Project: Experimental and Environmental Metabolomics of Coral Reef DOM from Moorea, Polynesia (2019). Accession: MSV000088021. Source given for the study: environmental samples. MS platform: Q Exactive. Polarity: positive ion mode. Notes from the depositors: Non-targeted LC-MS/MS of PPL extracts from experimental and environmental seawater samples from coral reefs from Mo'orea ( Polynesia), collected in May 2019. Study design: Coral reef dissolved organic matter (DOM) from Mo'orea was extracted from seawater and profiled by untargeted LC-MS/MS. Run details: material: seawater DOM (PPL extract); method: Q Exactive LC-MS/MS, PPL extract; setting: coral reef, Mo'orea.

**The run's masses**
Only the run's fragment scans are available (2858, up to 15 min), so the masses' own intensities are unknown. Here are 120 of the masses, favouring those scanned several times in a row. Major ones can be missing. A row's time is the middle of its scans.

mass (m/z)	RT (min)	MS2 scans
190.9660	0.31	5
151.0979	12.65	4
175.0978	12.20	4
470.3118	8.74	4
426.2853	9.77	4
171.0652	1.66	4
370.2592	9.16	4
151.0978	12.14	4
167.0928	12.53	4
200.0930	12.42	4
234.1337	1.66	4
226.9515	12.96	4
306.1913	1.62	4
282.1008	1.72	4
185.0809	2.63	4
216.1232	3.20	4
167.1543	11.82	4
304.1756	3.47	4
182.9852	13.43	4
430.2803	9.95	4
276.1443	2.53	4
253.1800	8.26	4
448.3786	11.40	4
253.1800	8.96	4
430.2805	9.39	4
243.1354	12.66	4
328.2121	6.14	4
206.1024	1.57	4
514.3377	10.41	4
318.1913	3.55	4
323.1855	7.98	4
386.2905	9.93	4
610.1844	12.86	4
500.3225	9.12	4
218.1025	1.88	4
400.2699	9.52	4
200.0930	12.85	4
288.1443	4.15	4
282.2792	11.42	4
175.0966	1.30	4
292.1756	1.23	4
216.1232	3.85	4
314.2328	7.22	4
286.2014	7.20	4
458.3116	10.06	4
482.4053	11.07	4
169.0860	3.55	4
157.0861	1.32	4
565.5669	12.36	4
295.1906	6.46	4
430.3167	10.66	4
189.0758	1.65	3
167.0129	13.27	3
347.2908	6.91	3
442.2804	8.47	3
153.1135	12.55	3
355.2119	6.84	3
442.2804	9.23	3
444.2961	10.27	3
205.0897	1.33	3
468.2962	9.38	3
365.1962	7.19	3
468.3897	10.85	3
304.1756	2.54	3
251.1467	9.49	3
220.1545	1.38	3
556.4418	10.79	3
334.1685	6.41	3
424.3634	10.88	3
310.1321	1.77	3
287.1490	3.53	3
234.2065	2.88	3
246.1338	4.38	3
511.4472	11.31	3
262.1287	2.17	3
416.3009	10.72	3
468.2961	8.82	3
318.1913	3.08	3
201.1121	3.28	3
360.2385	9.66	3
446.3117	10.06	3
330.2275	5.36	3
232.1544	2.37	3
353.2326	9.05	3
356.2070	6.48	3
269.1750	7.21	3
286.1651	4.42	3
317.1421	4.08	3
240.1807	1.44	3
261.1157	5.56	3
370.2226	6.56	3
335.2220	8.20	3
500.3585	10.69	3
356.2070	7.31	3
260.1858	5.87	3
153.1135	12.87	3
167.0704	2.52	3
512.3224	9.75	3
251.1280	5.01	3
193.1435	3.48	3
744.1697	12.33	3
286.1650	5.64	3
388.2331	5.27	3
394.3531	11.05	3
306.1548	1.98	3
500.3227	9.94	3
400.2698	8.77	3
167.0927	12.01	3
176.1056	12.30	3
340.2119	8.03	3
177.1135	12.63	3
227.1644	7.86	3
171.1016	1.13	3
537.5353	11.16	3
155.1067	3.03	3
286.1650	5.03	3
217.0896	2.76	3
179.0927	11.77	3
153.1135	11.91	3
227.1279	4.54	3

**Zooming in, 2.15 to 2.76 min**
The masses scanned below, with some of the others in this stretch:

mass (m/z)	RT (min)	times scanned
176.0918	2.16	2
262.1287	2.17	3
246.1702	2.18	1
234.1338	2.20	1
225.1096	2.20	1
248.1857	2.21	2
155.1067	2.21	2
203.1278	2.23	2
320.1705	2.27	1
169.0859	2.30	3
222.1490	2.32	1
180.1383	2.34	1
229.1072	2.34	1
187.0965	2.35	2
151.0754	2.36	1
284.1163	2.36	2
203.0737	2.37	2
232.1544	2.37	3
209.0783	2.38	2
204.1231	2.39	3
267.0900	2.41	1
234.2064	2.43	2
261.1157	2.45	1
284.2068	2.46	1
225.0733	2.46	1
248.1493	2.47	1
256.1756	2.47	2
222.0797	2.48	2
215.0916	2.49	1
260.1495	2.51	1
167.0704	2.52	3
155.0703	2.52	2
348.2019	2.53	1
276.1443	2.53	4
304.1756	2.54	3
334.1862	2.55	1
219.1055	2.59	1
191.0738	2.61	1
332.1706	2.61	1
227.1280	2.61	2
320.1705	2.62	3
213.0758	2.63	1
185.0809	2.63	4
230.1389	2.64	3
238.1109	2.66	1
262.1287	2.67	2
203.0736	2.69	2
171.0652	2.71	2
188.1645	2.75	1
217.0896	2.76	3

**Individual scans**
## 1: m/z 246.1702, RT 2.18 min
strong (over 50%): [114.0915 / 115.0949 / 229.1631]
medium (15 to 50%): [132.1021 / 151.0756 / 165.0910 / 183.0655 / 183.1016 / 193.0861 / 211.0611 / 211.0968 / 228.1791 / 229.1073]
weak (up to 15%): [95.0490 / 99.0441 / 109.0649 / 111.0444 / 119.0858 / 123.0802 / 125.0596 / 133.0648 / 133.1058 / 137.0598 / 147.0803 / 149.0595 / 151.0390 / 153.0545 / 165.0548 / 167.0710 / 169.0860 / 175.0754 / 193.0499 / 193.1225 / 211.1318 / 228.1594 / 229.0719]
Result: Best ion formula, uncertain: C12H24NO4+.

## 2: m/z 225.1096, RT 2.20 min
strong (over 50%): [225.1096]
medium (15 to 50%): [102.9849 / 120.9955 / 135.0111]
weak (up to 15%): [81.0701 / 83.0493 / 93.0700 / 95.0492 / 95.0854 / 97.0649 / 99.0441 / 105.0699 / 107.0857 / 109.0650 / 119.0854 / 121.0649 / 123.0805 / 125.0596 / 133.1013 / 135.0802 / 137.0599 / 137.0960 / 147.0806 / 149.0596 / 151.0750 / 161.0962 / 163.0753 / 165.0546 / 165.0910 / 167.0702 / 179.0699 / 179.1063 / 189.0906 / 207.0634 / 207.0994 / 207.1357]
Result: Composition C10H18NaO4+; not identified further. Another ion of the same compound would help confirm this.

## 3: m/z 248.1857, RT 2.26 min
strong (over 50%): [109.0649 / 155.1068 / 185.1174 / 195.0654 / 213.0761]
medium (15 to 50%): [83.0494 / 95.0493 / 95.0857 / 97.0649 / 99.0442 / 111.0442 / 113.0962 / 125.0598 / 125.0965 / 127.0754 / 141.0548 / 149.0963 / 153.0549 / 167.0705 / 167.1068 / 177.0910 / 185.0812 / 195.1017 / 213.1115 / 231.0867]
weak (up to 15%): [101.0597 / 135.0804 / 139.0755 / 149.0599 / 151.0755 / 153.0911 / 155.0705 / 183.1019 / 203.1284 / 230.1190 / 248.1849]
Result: Likely formula C12H22O4 ([M+NH4]+, ion C12H26NO4+).
Fragment ions:
- 83.0494 C5H7O+
- 95.0493 C6H7O+
- 95.0857 C7H11+
- 97.0649 C6H9O+
- 99.0442 C5H7O2+
- 101.0597 C5H9O2+
- 109.0649 C7H9O+
- 111.0442 C6H7O2+
- 113.0962 C7H13O+
- 125.0965 C8H13O+
- 127.0754 C7H11O2+
- 155.1068 C9H15O2+
- 167.1068 C10H15O2+
- 185.1174 C10H17O3+
- 203.1284 C10H19O4+ (C2H7N lost)
- 248.1849 precursor

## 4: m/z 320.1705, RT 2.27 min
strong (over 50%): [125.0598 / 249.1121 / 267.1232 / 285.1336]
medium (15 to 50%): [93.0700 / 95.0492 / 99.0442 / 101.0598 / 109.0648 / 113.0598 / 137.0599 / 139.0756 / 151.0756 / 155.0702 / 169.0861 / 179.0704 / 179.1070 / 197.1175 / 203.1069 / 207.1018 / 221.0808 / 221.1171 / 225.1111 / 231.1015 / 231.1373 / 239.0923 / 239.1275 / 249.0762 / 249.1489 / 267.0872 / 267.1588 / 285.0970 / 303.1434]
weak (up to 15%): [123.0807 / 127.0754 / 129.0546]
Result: Likely formula C14H22O7 ([M+NH4]+, ion C14H26NO7+).
Fragment ions:
- 93.0700 C7H9+
- 95.0492 C6H7O+
- 99.0442 C5H7O2+
- 101.0598 C5H9O2+
- 109.0648 C7H9O+
- 113.0598 C6H9O2+
- 127.0754 C7H11O2+
- 129.0546 C6H9O3+
- 137.0599 C8H9O2+
- 151.0756 C9H11O2+
- 155.0702 C8H11O3+
- 169.0861 C9H13O3+
- 179.1070 C11H15O2+
- 197.1175 C11H17O3+
- 203.1069 C13H15O2+
- 207.1018 C12H15O3+
- 221.0808 C12H13O4+
- 221.1171 C13H17O3+
- 231.1015 C14H15O3+
- 239.0923 C12H15O5+
- 239.1275 C13H19O4+
- 249.1121 C14H17O4+
- 267.1232 C14H19O5+ (2 H2O + NH3 lost)
- 285.1336 C14H21O6+ (H2O + NH3 lost)
- 303.1434 C14H23O7+ (NH3 lost)

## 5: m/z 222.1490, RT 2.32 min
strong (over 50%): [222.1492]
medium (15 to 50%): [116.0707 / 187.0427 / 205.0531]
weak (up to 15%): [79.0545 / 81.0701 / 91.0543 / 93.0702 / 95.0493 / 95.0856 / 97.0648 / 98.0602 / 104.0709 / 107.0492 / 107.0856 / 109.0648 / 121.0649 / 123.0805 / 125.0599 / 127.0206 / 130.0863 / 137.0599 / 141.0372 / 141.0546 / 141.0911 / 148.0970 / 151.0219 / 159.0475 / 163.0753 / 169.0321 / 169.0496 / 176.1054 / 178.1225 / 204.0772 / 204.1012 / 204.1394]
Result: Composition C13H20NO2+; not identified further.

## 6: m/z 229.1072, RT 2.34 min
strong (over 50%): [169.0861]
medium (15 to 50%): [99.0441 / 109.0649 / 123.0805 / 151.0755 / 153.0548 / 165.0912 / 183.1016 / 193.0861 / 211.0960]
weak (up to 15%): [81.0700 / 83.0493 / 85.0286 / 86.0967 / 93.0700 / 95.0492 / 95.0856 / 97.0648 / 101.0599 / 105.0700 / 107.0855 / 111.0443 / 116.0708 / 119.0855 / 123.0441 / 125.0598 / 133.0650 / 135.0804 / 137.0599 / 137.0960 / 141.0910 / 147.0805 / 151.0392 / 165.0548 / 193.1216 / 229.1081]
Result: Likely formula C11H16O5 ([M+H]+, ion C11H17O5+).
Fragment ions:
- 81.0700 C6H9+
- 83.0493 C5H7O+
- 85.0286 C4H5O2+
- 93.0700 C7H9+
- 95.0492 C6H7O+
- 95.0856 C7H11+
- 97.0648 C6H9O+
- 99.0441 C5H7O2+
- 101.0599 C5H9O2+
- 105.0700 C8H9+
- 107.0855 C8H11+
- 109.0649 C7H9O+
- 111.0443 C6H7O2+
- 119.0855 C9H11+
- 123.0441 C7H7O2+
- 133.0650 C9H9O+
- 137.0599 C8H9O2+ (C3H8O3 lost)
- 137.0960 C9H13O+ (C2H4O4 lost)
- 141.0910 C8H13O2+ (C3H4O3 lost)
- 147.0805 C10H11O+
- 151.0392 C8H7O3+
- 151.0755 C9H11O2+ (C2H6O3 lost)
- 153.0548 C8H9O3+ (C3H8O2 lost)
- 165.0548 C9H9O3+
- 169.0861 C9H13O3+ (C2H4O2 lost)
- 183.1016 C10H15O3+ (CH2O2 lost)
- 193.0861 C11H13O3+ (2 H2O lost)
- 211.0960 C11H15O4+ (H2O lost)
- 229.1081 precursor

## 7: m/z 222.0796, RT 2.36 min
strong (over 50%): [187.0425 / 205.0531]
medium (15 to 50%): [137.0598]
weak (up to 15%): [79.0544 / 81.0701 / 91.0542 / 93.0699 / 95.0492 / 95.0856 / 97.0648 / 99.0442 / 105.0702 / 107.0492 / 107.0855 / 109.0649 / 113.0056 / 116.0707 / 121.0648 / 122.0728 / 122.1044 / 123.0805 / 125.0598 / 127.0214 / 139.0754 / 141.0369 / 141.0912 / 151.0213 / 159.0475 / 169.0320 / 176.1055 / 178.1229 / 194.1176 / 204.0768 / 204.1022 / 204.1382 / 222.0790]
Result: Composition C8H16NO4S+; not identified further.
Fragment ions:
- 95.0856 C7H11+
- 107.0492 C7H7O+
- 107.0855 C8H11+
- 121.0648 C8H9O+
- 137.0598 C8H9O2+
- 141.0912 C8H13O2+ (H3NO2S lost)
- 169.0320 C8H9O2S+ (2 H2O + NH3 lost)
- 187.0425 C8H11O3S+ (H2O + NH3 lost)
- 205.0531 C8H13O4S+ (NH3 lost)
- 222.0790 precursor

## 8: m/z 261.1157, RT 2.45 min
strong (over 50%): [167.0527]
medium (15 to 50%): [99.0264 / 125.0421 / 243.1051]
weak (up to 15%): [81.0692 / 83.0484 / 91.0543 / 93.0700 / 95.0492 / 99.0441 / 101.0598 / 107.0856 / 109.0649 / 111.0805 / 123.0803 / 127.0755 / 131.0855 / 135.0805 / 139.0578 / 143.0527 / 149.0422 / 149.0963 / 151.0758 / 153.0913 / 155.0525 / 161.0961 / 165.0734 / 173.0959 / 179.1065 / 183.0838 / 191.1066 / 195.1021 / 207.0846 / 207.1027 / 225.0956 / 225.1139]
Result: Best ion formula, uncertain: C12H21O4S+.
Fragment ions:
- 83.0484 C5H7O+
- 93.0700 C7H9+
- 95.0492 C6H7O+
- 99.0264 C5H7S+
- 99.0441 C5H7O2+
- 107.0856 C8H11+
- 109.0649 C7H9O+
- 111.0805 C7H11O+
- 125.0421 C7H9S+
- 127.0755 C7H11O2+
- 131.0855 C10H11+
- 143.0527 C7H11OS+
- 149.0422 C9H9S+
- 155.0525 C8H11OS+
- 165.0734 C10H13S+
- 167.0527 C9H11OS+
- 179.1065 C11H15O2+
- 183.0838 C10H15OS+ (C2H6O3 lost)
- 207.0846 C12H15OS+ (3 H2O lost)
- 207.1027 C12H15O3+
- 243.1051 C12H19O3S+ (H2O lost)

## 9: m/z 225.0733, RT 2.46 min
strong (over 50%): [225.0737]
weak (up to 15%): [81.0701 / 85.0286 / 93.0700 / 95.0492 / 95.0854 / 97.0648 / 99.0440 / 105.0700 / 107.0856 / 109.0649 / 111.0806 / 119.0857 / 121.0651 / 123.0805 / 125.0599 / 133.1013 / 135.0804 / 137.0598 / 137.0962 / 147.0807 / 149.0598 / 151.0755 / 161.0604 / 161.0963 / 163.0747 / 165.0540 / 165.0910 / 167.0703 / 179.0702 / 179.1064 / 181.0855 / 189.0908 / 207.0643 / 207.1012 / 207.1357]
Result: Best ion formula, uncertain: C9H14NaO5+.
Fragment ions:
- 81.0701 C6H9+
- 85.0286 C4H5O2+
- 93.0700 C7H9+
- 95.0492 C6H7O+
- 95.0854 C7H11+
- 97.0648 C6H9O+
- 99.0440 C5H7O2+
- 105.0700 C8H9+
- 107.0856 C8H11+
- 109.0649 C7H9O+
- 111.0806 C7H11O+
- 121.0651 C8H9O+
- 137.0598 C8H9O2+
- 149.0598 C9H9O2+
- 151.0755 C9H11O2+
- 165.0540 C9H9O3+
- 167.0703 C9H11O3+
- 225.0737 precursor

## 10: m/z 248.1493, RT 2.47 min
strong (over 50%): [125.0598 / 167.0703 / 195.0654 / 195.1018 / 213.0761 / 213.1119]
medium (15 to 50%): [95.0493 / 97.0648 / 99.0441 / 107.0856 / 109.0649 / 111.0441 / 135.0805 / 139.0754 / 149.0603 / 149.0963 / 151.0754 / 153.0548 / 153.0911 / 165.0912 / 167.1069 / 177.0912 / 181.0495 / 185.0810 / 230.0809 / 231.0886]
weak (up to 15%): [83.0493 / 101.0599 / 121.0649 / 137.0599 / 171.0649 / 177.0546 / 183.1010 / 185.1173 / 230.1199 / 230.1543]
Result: Likely formula C11H18O5 ([M+NH4]+, ion C11H22NO5+).
Fragment ions:
- 83.0493 C5H7O+
- 95.0493 C6H7O+
- 97.0648 C6H9O+
- 99.0441 C5H7O2+
- 101.0599 C5H9O2+
- 107.0856 C8H11+
- 109.0649 C7H9O+
- 111.0441 C6H7O2+
- 121.0649 C8H9O+
- 137.0599 C8H9O2+
- 149.0603 C9H9O2+
- 151.0754 C9H11O2+
- 153.0548 C8H9O3+
- 167.0703 C9H11O3+
- 167.1069 C10H15O2+
- 171.0649 C8H11O4+
- 177.0912 C11H13O2+
- 183.1010 C10H15O3+
- 185.0810 C9H13O4+
- 185.1173 C10H17O3+ (CH5NO2 lost)
- 195.1018 C11H15O3+ (2 H2O + NH3 lost)
- 213.1119 C11H17O4+ (H2O + NH3 lost)

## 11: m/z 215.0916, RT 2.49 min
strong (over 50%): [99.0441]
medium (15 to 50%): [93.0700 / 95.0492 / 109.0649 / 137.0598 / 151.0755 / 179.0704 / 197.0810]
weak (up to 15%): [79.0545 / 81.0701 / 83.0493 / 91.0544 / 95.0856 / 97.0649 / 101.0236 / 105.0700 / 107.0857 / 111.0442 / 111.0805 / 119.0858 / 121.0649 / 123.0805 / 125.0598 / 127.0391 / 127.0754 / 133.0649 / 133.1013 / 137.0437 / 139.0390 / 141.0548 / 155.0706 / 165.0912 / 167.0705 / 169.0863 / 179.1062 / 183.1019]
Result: Composition C10H15O5+; not identified further.
Fragment ions:
- 81.0701 C6H9+
- 83.0493 C5H7O+
- 91.0544 C7H7+
- 93.0700 C7H9+
- 95.0492 C6H7O+
- 95.0856 C7H11+
- 97.0649 C6H9O+
- 99.0441 C5H7O2+
- 105.0700 C8H9+
- 109.0649 C7H9O+
- 111.0442 C6H7O2+
- 121.0649 C8H9O+ (C2H6O4 lost)
- 127.0391 C6H7O3+ (C4H8O2 lost)
- 127.0754 C7H11O2+ (C3H4O3 lost)
- 137.0437 C4H9O5+ (C6H6 lost)
- 137.0598 C8H9O2+ (C2H6O3 lost)
- 139.0390 C7H7O3+ (C3H8O2 lost)
- 151.0755 C9H11O2+ (CH2O2 + H2O lost)
- 155.0706 C8H11O3+ (C2H4O2 lost)
- 167.0705 C9H11O3+ (CH4O2 lost)
- 169.0863 C9H13O3+ (CH2O2 lost)
- 179.0704 C10H11O3+ (2 H2O lost)
- 197.0810 C10H13O4+ (H2O lost)

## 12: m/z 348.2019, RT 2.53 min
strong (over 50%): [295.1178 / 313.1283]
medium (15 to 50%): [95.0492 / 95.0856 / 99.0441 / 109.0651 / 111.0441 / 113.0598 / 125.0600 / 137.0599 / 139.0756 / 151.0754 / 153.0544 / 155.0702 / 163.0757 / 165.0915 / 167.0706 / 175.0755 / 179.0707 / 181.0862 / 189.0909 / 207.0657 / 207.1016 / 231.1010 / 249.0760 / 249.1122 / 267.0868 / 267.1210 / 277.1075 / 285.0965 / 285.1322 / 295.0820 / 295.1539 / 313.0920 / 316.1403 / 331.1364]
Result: Best ion formula, uncertain: C16H30NO7+. The call may need more than this one scan.
Fragment ions:
- 95.0492 C6H7O+
- 95.0856 C7H11+
- 99.0441 C5H7O2+
- 109.0651 C7H9O+
- 111.0441 C6H7O2+
- 113.0598 C6H9O2+
- 137.0599 C8H9O2+
- 151.0754 C9H11O2+
- 153.0544 C8H9O3+
- 155.0702 C8H11O3+
- 163.0757 C10H11O2+
- 167.0706 C9H11O3+
- 175.0755 C11H11O2+
- 179.0707 C10H11O3+
- 181.0862 C10H13O3+
- 189.0909 C12H13O2+
- 231.1010 C14H15O3+
- 249.1122 C14H17O4+
- 295.1539 C16H23O5+ (2 H2O + NH3 lost)

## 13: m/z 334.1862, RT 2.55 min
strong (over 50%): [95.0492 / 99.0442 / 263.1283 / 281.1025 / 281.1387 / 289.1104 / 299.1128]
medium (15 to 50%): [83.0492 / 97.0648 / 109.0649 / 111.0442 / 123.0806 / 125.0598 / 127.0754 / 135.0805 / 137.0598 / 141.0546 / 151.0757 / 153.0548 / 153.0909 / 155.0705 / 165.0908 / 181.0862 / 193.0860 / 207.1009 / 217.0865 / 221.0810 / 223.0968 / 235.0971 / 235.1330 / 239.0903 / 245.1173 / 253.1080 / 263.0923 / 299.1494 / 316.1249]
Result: Likely formula C15H24O7 ([M+NH4]+, ion C15H28NO7+).
Fragment ions:
- 83.0492 C5H7O+
- 95.0492 C6H7O+
- 97.0648 C6H9O+
- 99.0442 C5H7O2+
- 109.0649 C7H9O+
- 111.0442 C6H7O2+
- 127.0754 C7H11O2+
- 137.0598 C8H9O2+
- 141.0546 C7H9O3+
- 151.0757 C9H11O2+
- 153.0548 C8H9O3+
- 155.0705 C8H11O3+
- 181.0862 C10H13O3+
- 207.1009 C12H15O3+
- 217.0865 C13H13O3+
- 221.0810 C12H13O4+
- 223.0968 C12H15O4+
- 235.0971 C13H15O4+
- 235.1330 C14H19O3+
- 245.1173 C15H17O3+
- 253.1080 C13H17O5+
- 263.1283 C15H19O4+
- 281.1387 C15H21O5+ (2 H2O + NH3 lost)
- 299.1494 C15H23O6+ (H2O + NH3 lost)

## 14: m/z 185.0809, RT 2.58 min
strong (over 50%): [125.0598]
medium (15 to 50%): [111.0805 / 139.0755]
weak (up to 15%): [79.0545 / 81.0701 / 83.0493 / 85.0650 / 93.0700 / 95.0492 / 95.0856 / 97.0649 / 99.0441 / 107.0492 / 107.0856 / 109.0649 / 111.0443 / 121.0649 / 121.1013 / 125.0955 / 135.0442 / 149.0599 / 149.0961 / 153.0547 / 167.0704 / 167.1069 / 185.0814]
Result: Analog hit: Papyracillic acid A | C=C1C(C)C(C)(O)OC12OC(=O)C=C2OC | [M+H]+ | delta -42.0106 | -C2H2O. Formula C9H12O4, [M+H]+. The link is tentative.
Fragment ions:
- 79.0545 C6H7+
- 81.0701 C6H9+
- 83.0493 C5H7O+
- 93.0700 C7H9+ (C2H4O4 lost)
- 95.0492 C6H7O+ (C3H6O3 lost)
- 97.0649 C6H9O+ (C3H4O3 lost)
- 107.0492 C7H7O+ (C2H6O3 lost)
- 109.0649 C7H9O+ (C2H4O3 lost)
- 111.0443 C6H7O2+ (C3H6O2 lost)
- 111.0805 C7H11O+ (C2H2O3 lost)
- 121.0649 C8H9O+ (CH2O2 + H2O lost)
- 135.0442 C8H7O2+
- 149.0599 C9H9O2+ (2 H2O lost)
- 153.0547 C8H9O3+ (CH4O lost)
- 167.0704 C9H11O3+ (H2O lost)
- 185.0814 precursor

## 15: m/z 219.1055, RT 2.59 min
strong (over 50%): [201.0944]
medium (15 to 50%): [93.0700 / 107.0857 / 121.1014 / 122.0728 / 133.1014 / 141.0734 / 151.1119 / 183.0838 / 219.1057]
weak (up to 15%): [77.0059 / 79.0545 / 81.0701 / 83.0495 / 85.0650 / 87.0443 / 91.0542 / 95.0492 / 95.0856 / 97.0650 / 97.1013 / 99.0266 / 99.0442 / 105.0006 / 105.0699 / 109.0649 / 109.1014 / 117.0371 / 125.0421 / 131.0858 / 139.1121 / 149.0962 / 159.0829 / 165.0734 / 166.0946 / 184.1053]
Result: Best ion formula, uncertain: C10H19O3S+.
Fragment ions:
- 77.0059 C2H5OS+
- 79.0545 C6H7+
- 81.0701 C6H9+
- 83.0495 C5H7O+
- 85.0650 C5H9O+
- 87.0443 C4H7O2+
- 91.0542 C7H7+
- 93.0700 C7H9+
- 95.0492 C6H7O+
- 95.0856 C7H11+
- 97.0650 C6H9O+
- 97.1013 C7H13+
- 99.0266 C5H7S+
- 99.0442 C5H7O2+
- 105.0006 C3H5O2S+
- 105.0699 C8H9+
- 107.0857 C8H11+
- 109.0649 C7H9O+
- 109.1014 C8H13+
- 117.0371 C5H9OS+
- 122.0728 C8H10O+•
- 125.0421 C7H9S+
- 131.0858 C10H11+
- 139.1121 C9H15O+ (CH4O2S lost)
- 141.0734 C8H13S+ (C2H6O3 lost)
- 151.1119 C10H15O+
- 165.0734 C10H13S+ (3 H2O lost)
- 183.0838 C10H15OS+ (2 H2O lost)
- 201.0944 C10H17O2S+ (H2O lost)
- 219.1057 precursor

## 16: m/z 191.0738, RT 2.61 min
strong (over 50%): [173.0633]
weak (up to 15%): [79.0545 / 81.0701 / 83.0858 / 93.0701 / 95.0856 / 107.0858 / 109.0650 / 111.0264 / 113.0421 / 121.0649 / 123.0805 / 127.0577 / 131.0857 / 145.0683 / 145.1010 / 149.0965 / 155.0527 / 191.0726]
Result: Composition C8H15O3S+; not identified further.
Fragment ions:
- 95.0856 C7H11+ (CH4O3S lost)
- 145.0683 C7H13OS+ (CH2O2 lost)
- 155.0527 C8H11OS+ (2 H2O lost)
- 173.0633 C8H13O2S+ (H2O lost)
- 191.0726 precursor

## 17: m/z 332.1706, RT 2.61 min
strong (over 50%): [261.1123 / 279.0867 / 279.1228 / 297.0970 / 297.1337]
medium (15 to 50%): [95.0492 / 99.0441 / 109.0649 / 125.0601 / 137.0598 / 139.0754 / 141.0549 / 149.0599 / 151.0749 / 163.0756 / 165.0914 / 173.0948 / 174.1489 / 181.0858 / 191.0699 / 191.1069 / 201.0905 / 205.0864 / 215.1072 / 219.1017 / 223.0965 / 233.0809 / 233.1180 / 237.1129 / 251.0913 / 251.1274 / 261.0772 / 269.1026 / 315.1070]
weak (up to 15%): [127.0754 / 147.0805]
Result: Likely formula C15H22O7 ([M+NH4]+, ion C15H26NO7+).
Fragment ions:
- 95.0492 C6H7O+
- 99.0441 C5H7O2+
- 109.0649 C7H9O+
- 127.0754 C7H11O2+
- 137.0598 C8H9O2+
- 141.0549 C7H9O3+
- 147.0805 C10H11O+
- 149.0599 C9H9O2+
- 151.0749 C9H11O2+
- 163.0756 C10H11O2+
- 174.1489 C9H20NO2+
- 181.0858 C10H13O3+
- 191.1069 C12H15O2+
- 201.0905 C13H13O2+
- 205.0864 C12H13O3+
- 215.1072 C14H15O2+
- 219.1017 C13H15O3+
- 223.0965 C12H15O4+
- 233.0809 C13H13O4+
- 233.1180 C14H17O3+
- 237.1129 C13H17O4+
- 251.0913 C13H15O5+
- 251.1274 C14H19O4+
- 261.1123 C15H17O4+
- 269.1026 C13H17O6+
- 279.1228 C15H19O5+ (2 H2O + NH3 lost)
- 297.1337 C15H21O6+ (H2O + NH3 lost)

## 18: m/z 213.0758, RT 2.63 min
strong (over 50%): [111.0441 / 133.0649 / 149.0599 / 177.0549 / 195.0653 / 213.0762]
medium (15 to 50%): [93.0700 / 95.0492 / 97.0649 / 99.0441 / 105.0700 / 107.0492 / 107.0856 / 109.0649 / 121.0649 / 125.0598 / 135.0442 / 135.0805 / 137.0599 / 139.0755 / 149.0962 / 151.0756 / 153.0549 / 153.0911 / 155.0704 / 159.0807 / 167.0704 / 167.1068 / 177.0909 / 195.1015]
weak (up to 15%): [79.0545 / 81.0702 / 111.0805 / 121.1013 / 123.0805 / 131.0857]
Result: Composition C10H13O5+; not identified further.
Fragment ions:
- 79.0545 C6H7+
- 81.0702 C6H9+
- 93.0700 C7H9+
- 95.0492 C6H7O+
- 97.0649 C6H9O+
- 99.0441 C5H7O2+
- 105.0700 C8H9+
- 107.0492 C7H7O+
- 107.0856 C8H11+
- 109.0649 C7H9O+
- 111.0441 C6H7O2+
- 111.0805 C7H11O+
- 121.0649 C8H9O+ (C2H4O4 lost)
- 133.0649 C9H9O+ (CH4O4 lost)
- 135.0442 C8H7O2+ (C2H6O3 lost)
- 137.0599 C8H9O2+ (C2H4O3 lost)
- 149.0599 C9H9O2+ (CH2O2 + H2O lost)
- 151.0756 C9H11O2+ (CH2O3 lost)
- 153.0549 C8H9O3+ (C2H4O2 lost)
- 155.0704 C8H11O3+ (C2H2O2 lost)
- 167.0704 C9H11O3+ (CH2O2 lost)
- 177.0549 C10H9O3+ (2 H2O lost)
- 195.0653 C10H11O4+ (H2O lost)
- 213.0762 precursor

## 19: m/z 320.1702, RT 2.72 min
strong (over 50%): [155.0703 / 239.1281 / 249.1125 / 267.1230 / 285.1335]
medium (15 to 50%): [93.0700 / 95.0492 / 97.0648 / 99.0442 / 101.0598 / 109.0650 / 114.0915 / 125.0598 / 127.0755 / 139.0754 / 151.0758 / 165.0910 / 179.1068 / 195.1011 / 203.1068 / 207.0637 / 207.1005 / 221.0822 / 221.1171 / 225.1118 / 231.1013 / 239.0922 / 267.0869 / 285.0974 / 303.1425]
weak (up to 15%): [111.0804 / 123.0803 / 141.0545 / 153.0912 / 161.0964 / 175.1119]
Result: Composition C14H26NO7+; not identified further.
Fragment ions:
- 93.0700 C7H9+
- 95.0492 C6H7O+
- 97.0648 C6H9O+
- 99.0442 C5H7O2+
- 101.0598 C5H9O2+
- 109.0650 C7H9O+
- 111.0804 C7H11O+
- 127.0755 C7H11O2+
- 141.0545 C7H9O3+
- 151.0758 C9H11O2+
- 155.0703 C8H11O3+
- 161.0964 C11H13O+
- 175.1119 C12H15O+
- 179.1068 C11H15O2+
- 195.1011 C11H15O3+
- 203.1068 C13H15O2+
- 221.1171 C13H17O3+
- 225.1118 C12H17O4+
- 231.1013 C14H15O3+
- 239.0922 C12H15O5+
- 239.1281 C13H19O4+
- 249.1125 C14H17O4+
- 267.1230 C14H19O5+ (2 H2O + NH3 lost)
- 285.1335 C14H21O6+ (H2O + NH3 lost)

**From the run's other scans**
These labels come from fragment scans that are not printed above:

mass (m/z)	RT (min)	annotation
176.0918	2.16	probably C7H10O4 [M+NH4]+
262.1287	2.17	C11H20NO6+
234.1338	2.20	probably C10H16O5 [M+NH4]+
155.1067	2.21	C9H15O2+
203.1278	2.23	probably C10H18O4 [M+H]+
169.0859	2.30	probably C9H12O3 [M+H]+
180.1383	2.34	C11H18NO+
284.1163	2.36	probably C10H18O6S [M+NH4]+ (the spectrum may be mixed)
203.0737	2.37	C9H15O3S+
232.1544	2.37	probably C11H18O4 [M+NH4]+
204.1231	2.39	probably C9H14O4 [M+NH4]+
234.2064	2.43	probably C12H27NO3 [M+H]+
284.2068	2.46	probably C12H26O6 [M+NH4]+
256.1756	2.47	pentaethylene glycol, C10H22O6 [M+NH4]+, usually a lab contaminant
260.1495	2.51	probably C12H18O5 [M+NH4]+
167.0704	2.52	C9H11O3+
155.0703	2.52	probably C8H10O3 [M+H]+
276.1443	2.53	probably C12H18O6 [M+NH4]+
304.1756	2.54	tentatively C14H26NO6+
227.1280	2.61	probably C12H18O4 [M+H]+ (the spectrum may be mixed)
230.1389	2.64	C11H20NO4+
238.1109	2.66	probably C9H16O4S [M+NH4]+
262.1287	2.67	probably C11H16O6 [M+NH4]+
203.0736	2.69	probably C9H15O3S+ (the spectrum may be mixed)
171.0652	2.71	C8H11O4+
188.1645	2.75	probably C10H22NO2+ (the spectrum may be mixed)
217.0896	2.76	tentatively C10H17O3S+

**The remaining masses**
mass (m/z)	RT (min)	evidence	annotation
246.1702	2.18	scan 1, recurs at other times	tentatively C12H24NO4+ (perhaps background, or a peak's tail)
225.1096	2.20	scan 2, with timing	probably [M+Na]+ of the molecule that gives 203.1278 (C10H18O4)
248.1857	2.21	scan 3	probably C12H22O4 [M+NH4]+
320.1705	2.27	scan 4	probably C14H22O7 [M+NH4]+
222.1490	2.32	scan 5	probably C13H20NO2+
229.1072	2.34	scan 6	probably C11H16O5 [M+H]+
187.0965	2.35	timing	probably [M+H]+ of the molecule that gives 204.1231 (C9H14O4)
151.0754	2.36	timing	probably [M+H-2H2O]+ of the molecule that gives 204.1231 (C9H14O4)
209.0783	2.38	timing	probably [M+Na]+ of the molecule that gives 204.1231 (C9H14O4)
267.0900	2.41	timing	probably [M+H]+ of the molecule that gives 284.1163 (C10H18O6S)
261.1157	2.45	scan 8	tentatively C12H21O4S+
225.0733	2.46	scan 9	tentatively C9H14NaO5+
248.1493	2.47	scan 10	probably C11H18O5 [M+NH4]+
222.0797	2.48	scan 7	C8H16NO4S+
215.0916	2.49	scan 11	C10H15O5+
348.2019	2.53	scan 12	tentatively C16H30NO7+
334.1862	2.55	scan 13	probably C15H24O7 [M+NH4]+
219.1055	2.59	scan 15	tentatively C10H19O3S+
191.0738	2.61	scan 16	C8H15O3S+
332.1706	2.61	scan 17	probably C15H22O7 [M+NH4]+
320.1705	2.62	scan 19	C14H26NO7+
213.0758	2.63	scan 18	C10H13O5+
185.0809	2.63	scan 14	probably C9H12O4 [M+H]+

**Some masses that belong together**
- At 2.23 min, 2 masses probably come from one molecule, C10H18O4: 203.1278 [M+H]+ and 225.1096 [M+Na]+.
- At 2.36 min, 2 masses probably come from one molecule, C10H18O6S: 284.1163 [M+NH4]+ and 267.0900 [M+H]+.
- At 2.39 min, 4 masses probably come from one molecule, C9H14O4: 204.1231 [M+NH4]+, 187.0965 [M+H]+, 209.0783 [M+Na]+ and 151.0754 [M+H-2H2O]+.